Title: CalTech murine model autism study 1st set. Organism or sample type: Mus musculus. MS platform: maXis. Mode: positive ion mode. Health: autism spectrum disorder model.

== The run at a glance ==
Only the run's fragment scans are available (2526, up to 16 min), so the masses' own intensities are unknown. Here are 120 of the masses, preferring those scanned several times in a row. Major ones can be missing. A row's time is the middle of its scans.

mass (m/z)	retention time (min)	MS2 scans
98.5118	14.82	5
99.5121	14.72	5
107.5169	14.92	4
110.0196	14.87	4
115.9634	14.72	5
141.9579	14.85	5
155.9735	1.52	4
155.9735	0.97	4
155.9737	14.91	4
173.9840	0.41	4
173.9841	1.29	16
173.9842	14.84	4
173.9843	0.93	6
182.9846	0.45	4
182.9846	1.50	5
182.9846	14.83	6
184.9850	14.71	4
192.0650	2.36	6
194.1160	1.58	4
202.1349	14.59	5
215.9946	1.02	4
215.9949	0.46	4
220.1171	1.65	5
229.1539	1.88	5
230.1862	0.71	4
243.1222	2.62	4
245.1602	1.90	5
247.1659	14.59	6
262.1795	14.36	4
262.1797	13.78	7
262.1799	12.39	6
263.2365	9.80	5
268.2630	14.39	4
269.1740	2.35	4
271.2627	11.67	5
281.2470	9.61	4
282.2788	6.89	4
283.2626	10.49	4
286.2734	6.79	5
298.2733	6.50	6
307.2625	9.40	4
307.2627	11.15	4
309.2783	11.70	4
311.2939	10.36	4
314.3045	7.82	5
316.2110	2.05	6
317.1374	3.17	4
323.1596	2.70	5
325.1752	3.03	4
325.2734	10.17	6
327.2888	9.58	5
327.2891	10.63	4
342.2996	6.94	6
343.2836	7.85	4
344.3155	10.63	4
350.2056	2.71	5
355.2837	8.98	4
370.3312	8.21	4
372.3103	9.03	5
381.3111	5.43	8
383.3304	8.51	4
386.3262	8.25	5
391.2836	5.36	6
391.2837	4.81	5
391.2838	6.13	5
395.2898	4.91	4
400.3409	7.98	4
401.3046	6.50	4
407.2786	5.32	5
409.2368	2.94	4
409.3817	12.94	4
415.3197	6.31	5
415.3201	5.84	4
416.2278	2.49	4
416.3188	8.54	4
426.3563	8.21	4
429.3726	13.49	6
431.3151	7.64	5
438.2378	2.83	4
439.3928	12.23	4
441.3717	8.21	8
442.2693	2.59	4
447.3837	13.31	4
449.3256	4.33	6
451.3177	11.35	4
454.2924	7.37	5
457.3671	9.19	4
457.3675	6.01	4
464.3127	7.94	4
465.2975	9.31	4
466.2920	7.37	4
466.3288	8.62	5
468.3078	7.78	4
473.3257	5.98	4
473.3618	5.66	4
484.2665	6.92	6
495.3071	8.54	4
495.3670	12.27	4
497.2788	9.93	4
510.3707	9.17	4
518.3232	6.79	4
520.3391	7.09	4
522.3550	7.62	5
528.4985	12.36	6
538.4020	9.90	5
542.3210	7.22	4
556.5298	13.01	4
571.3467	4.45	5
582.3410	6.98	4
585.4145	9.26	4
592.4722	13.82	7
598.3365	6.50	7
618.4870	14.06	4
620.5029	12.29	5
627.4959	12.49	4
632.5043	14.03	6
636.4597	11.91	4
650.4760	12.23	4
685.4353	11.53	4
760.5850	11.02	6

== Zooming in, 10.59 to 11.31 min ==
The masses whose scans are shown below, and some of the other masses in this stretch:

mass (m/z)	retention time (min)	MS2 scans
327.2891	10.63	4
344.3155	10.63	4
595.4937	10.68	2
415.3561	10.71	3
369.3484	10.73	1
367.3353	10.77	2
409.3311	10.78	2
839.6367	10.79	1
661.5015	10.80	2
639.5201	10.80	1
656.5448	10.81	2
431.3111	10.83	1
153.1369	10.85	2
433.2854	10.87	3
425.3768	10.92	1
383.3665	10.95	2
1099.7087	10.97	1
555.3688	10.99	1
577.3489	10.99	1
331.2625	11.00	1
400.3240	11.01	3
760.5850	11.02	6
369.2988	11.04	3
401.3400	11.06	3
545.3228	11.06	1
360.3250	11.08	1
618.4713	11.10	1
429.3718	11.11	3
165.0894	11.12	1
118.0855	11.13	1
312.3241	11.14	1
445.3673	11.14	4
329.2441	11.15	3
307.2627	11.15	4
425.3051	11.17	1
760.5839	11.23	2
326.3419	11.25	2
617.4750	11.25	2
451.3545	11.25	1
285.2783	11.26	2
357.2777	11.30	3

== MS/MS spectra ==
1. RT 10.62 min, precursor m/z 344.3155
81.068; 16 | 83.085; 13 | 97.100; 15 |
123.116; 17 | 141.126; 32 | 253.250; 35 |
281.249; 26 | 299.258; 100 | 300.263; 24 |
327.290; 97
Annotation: Ion C20H42NO3+, likely [M+NH4]+ of C20H38O3; structure open.
Peak assignments: 83.085 C6H11+; 97.100 C7H13+; 123.116 C9H15+; 141.126 C9H17O+; 299.258 C18H35O3+ (loss of C2H7N); 327.290 C20H39O3+ (loss of NH3)
Ranked candidates for C20H38O3 [M+NH4]+: 15% ethyl 10-oxooctadecanoate, CCCCCCCCC(=O)CCCCCCCCC(=O)OCC; 85% something else

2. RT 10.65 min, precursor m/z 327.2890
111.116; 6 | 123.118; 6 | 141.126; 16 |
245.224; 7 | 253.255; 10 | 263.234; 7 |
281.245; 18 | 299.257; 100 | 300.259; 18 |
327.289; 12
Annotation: Comes out with scan 1, and together they fit one molecule, C20H38O3, as [M+NH4]+ there and [M+H]+ here. So this ion is probably C20H39O3+.
Peak assignments: 111.116 C8H15+; 123.118 C9H15+; 141.126 C9H17O+; 299.257 C18H35O3+ (loss of C2H4); 327.289 C20H39O3+ (precursor)
Ranked candidates for C20H38O3 [M+H]+: 25% ethyl 10-oxooctadecanoate, CCCCCCCCC(=O)CCCCCCCCC(=O)OCC; 75% something else

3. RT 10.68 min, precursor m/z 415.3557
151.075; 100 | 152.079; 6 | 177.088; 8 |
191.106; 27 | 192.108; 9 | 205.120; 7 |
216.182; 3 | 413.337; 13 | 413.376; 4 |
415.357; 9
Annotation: Ion formula probably C28H47O2+. A better scan would help confirm this.
Peak assignments: 151.075 C9H11O2+; 191.106 C12H15O2+; 415.357 C28H47O2+ (precursor)
Ranked candidates for C28H46O2 [M+H]+: 8% CC(=CCCC1(C)CCc2cc(O)c(C)c(C)c2O1)CCCC(C)CCCC(C)C; 7% CC(=CCCC(C)CCCC1(C)CCc2cc(O)c(C)c(C)c2O1)CCCC(C)C; 6% CC(C)=CCCC(C)CCCC(C)CCCC1(C)CCc2c(C)c(O)cc(C)c2O1; 6% CC(C)=CCCC(C)CCCC(C)CCCC1(C)CCc2cc(O)c(C)c(C)c2O1; 6% CC(=CCCC(C)CCCC1(C)CCc2c(C)c(O)cc(C)c2O1)CCCC(C)C; 67% something else

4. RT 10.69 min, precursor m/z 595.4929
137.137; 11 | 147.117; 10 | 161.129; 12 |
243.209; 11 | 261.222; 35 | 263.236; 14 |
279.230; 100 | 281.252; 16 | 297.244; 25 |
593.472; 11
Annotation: Ion C36H67O6+, likely [M+H]+ of C36H66O6; structure open.
Peak assignments: 147.117 C11H15+; 243.209 C18H27+; 261.222 C18H29O+; 263.236 C18H31O+; 279.230 C18H31O2+

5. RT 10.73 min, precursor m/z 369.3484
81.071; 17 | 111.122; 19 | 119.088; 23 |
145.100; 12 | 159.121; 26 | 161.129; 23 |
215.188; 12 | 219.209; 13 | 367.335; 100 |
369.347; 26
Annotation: No annotation.

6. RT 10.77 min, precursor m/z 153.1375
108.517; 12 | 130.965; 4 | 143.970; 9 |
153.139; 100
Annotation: Ion formula probably C9H17N2+. A better scan would help confirm this.

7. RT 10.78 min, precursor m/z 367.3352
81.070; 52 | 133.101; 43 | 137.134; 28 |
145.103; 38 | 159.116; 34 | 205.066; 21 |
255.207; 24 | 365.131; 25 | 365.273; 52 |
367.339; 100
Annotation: Low-mass fragments fit 159.116 C12H15+, 133.101 C10H13+, 81.070 C6H9+.

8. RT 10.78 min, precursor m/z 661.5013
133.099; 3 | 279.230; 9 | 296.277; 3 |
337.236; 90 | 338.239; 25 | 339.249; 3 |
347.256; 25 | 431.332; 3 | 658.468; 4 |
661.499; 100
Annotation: Ion formula probably C38H70NaO7+. This ion alone may not settle the call.
Peak assignments: 279.230 C16H32NaO2+; 661.499 C38H70NaO7+ (precursor)

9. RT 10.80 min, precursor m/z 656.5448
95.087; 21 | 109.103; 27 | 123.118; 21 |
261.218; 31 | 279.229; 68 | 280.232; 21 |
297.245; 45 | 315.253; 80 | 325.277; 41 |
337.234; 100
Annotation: Ion formula probably C38H74NO7+. A better scan would help confirm this.

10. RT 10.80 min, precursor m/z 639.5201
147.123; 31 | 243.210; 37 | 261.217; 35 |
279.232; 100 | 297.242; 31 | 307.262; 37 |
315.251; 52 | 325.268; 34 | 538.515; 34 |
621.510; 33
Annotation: Ion formula probably C38H71O7+. This ion alone may not settle the call. Some main peaks are unassigned, so the spectrum may be mixed.

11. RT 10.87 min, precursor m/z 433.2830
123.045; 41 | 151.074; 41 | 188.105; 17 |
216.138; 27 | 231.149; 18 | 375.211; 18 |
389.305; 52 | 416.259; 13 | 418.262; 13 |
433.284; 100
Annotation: Ion C28H37N2O2+, likely [M+H]+ of C28H36N2O2; structure open.

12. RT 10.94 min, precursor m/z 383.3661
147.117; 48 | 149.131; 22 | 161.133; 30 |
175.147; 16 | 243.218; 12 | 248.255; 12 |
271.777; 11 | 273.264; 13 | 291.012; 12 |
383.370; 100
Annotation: Low-mass fragments fit 161.133 C12H17+, 149.131 C11H17+, 147.117 C11H15+. Ranked ion formulas (unconfirmed): C28H47+, score 0.17.

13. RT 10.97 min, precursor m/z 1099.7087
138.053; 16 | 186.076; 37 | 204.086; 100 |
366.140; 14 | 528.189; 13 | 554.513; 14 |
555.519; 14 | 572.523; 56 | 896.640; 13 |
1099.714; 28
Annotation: Ion formula probably C54H103N2O20+.
Peak assignments: 186.076 C8H12NO4+; 204.086 C8H14NO5+; 366.140 C14H24NO10+; 1099.714 C54H103N2O20+ (precursor)

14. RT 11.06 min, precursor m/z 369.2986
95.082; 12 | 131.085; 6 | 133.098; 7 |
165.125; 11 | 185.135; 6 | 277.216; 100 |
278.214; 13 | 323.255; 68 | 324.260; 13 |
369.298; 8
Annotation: Ion formula probably C22H41O4+. A better scan would help confirm this. Some main peaks are unassigned, so the spectrum may be mixed.

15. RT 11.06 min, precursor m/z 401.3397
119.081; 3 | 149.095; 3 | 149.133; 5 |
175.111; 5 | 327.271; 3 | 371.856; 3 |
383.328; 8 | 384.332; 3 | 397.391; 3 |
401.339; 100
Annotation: Ion formula probably C27H45O2+.

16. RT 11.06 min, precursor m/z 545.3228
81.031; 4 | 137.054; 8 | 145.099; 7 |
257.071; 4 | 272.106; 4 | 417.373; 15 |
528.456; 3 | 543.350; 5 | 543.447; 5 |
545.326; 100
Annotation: Unassigned.

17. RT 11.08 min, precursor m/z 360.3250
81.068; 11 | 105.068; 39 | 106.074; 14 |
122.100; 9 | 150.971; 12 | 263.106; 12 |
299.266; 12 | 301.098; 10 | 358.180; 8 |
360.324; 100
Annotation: Composition C24H42NO+; not identified further. A better scan would help confirm this.

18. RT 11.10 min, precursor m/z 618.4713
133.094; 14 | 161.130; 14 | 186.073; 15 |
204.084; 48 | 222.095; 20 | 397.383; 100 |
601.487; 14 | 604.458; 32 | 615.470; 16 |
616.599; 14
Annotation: Ion formula probably C37H64NO6+.

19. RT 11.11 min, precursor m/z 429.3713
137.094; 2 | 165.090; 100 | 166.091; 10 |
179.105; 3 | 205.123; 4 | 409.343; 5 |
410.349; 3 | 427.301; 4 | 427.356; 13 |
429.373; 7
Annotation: Composition C29H49O2+; not identified further. A better scan would help confirm this.
Peak assignments: 165.090 C10H13O2+; 429.373 C29H49O2+ (precursor)

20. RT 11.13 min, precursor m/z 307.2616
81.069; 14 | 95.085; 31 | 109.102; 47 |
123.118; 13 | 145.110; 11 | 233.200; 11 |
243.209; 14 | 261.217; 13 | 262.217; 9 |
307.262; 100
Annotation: Ion formula probably C20H35O2+.

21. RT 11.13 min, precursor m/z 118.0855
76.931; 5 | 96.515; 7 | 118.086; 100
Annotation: Ion formula probably C5H12NO2+. A better scan would help confirm this.

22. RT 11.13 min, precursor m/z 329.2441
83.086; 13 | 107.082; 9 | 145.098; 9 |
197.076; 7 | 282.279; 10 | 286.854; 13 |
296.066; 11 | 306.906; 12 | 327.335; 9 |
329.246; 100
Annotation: Composition C20H34NaO2+; not identified further. This ion alone may not settle the call.

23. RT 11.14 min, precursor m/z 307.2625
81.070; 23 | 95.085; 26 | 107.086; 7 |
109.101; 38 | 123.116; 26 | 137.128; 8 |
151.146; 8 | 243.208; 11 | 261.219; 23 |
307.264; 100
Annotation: A weak lead: FA 18:3 ethyl ester, C20H34O2, [M+H]+.
Peak assignments: 81.070 C6H9+; 95.085 C7H11+; 107.086 C8H11+; 109.101 C8H13+; 123.116 C9H15+; 307.264 C20H35O2+ (precursor)

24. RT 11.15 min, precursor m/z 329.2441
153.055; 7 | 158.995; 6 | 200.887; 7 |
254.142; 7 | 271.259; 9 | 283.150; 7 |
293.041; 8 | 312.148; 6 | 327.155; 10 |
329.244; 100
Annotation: Comes out with scan 23, and together they fit one molecule, C20H34O2, as [M+H]+ there and [M+Na]+ here. The ion is then C20H34NaO2+.

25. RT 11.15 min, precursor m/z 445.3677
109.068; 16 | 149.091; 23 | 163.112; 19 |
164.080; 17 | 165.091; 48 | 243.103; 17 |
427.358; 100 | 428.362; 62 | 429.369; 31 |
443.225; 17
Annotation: Composition C29H49O3+; not identified further.

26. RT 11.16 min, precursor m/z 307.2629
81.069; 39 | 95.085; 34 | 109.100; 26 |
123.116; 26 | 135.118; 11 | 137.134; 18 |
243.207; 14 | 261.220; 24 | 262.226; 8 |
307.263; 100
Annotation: A weak lead: FA 18:3 ethyl ester, C20H34O2, [M+H]+. A better scan would help confirm this.
Peak assignments: 81.069 C6H9+; 95.085 C7H11+; 109.100 C8H13+; 261.220 C18H29O+ (loss of C2H6O); 307.263 C20H35O2+ (precursor)

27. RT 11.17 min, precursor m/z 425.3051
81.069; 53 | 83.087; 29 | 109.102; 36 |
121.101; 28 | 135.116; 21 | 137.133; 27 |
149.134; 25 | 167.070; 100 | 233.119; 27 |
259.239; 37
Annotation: Ion formula probably C28H41O3+.

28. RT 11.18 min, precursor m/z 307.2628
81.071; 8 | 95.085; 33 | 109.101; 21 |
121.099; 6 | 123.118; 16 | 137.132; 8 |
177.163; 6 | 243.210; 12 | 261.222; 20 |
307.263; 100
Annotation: Probably FA 18:3 ethyl ester, C20H34O2, as [M+H]+.
Peak assignments: 95.085 C7H11+; 109.101 C8H13+; 137.132 C10H17+; 177.163 C13H21+; 243.210 C18H27+; 261.222 C18H29O+ (loss of C2H6O); 307.263 C20H35O2+ (precursor)

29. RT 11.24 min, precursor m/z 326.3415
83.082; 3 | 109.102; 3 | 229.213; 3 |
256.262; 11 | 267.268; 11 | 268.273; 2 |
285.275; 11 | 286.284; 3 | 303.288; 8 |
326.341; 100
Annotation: Ion formula probably C21H44NO+.

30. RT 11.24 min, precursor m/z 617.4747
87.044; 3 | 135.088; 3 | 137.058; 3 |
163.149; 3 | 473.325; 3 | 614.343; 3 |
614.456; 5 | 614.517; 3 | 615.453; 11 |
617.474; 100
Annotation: Ion formula probably C36H66NaO6+. A better scan would help confirm this.

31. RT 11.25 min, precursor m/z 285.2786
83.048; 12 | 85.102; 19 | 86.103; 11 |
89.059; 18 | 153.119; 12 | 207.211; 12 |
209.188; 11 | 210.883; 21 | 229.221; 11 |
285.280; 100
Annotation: Low-mass fragments fit 89.059 C4H9O2+, 85.102 C6H13+.

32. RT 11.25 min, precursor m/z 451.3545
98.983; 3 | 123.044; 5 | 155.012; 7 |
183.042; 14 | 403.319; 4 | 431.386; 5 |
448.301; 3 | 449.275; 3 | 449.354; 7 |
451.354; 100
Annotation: Composition C29H48NaO2+; not identified further. This ion alone may not settle the call.

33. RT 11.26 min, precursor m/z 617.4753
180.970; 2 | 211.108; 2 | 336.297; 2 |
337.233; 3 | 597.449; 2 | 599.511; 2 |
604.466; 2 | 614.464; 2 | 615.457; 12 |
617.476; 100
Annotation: Ion formula probably C36H66NaO6+. A better scan would help confirm this.

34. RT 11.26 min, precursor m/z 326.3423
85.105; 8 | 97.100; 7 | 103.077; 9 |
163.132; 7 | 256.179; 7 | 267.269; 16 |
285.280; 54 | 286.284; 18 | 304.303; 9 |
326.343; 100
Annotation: Ion formula probably C21H44NO+. A better scan would help confirm this.

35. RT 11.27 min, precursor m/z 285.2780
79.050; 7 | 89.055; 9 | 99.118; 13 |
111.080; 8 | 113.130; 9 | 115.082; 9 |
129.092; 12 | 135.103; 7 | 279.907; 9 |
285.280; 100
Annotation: Ion formula probably C18H37O2+. A better scan would help confirm this.

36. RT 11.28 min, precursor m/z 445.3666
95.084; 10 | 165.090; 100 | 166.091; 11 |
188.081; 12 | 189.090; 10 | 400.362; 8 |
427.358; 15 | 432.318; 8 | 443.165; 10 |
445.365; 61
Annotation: Ion C29H49O3+, likely [M+H]+ of C29H48O3; structure open.
Peak assignments: 165.090 C10H13O2+; 189.090 C12H13O2+; 427.358 C29H47O2+ (loss of H2O); 445.365 C29H49O3+ (precursor)

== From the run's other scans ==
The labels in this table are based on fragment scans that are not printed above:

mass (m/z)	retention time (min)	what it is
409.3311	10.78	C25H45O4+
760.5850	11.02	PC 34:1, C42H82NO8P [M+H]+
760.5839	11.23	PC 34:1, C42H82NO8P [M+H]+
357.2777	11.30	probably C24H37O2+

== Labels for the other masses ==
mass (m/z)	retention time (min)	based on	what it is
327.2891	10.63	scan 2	probably C20H38O3 [M+H]+
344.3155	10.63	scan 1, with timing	probably [M+NH4]+ of the molecule that gives 327.2891 (C20H38O3)
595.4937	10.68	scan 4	probably C36H66O6 [M+H]+
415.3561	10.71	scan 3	tentatively C28H47O2+
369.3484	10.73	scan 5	unknown
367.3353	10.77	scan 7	unknown
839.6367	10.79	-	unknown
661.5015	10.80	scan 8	tentatively C38H70NaO7+
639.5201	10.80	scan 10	tentatively C38H71O7+ (the spectrum may be mixed)
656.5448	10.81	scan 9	tentatively C38H74NO7+
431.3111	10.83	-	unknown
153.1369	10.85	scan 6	tentatively C9H17N2+
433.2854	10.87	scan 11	probably C28H36N2O2 [M+H]+
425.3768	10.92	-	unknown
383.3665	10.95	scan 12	unknown
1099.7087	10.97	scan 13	tentatively C54H103N2O20+
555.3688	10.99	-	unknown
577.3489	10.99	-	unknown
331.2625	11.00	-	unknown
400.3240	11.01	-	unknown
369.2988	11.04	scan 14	tentatively C22H41O4+ (the spectrum may be mixed)
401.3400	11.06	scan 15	tentatively C27H45O2+
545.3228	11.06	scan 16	unknown
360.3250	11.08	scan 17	probably C24H42NO+
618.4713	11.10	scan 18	tentatively C37H64NO6+
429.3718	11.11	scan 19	probably C29H49O2+
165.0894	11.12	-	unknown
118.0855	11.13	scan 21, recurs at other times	tentatively C5H12NO2+ (perhaps background, or a peak's tail)
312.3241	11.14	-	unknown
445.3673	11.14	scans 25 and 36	probably C29H48O3 [M+H]+
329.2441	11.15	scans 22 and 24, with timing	probably [M+Na]+ of the molecule that gives 307.2627 (likely FA 18:3 ethyl ester)
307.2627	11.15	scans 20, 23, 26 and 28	likely FA 18:3 ethyl ester, C20H34O2 [M+H]+
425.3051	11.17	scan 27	tentatively C28H41O3+
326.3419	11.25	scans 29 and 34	tentatively C21H44NO+
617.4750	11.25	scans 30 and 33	tentatively C36H66NaO6+
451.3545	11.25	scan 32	probably C29H48NaO2+
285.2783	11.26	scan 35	tentatively C18H37O2+

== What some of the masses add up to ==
- At 10.63 min, 2 masses probably come from one molecule, C20H38O3: 327.2891 [M+H]+ and 344.3155 [M+NH4]+.
- At 11.15 min, 2 masses probably come from one molecule, likely FA 18:3 ethyl ester (C20H34O2): 307.2627 [M+H]+ and 329.2441 [M+Na]+.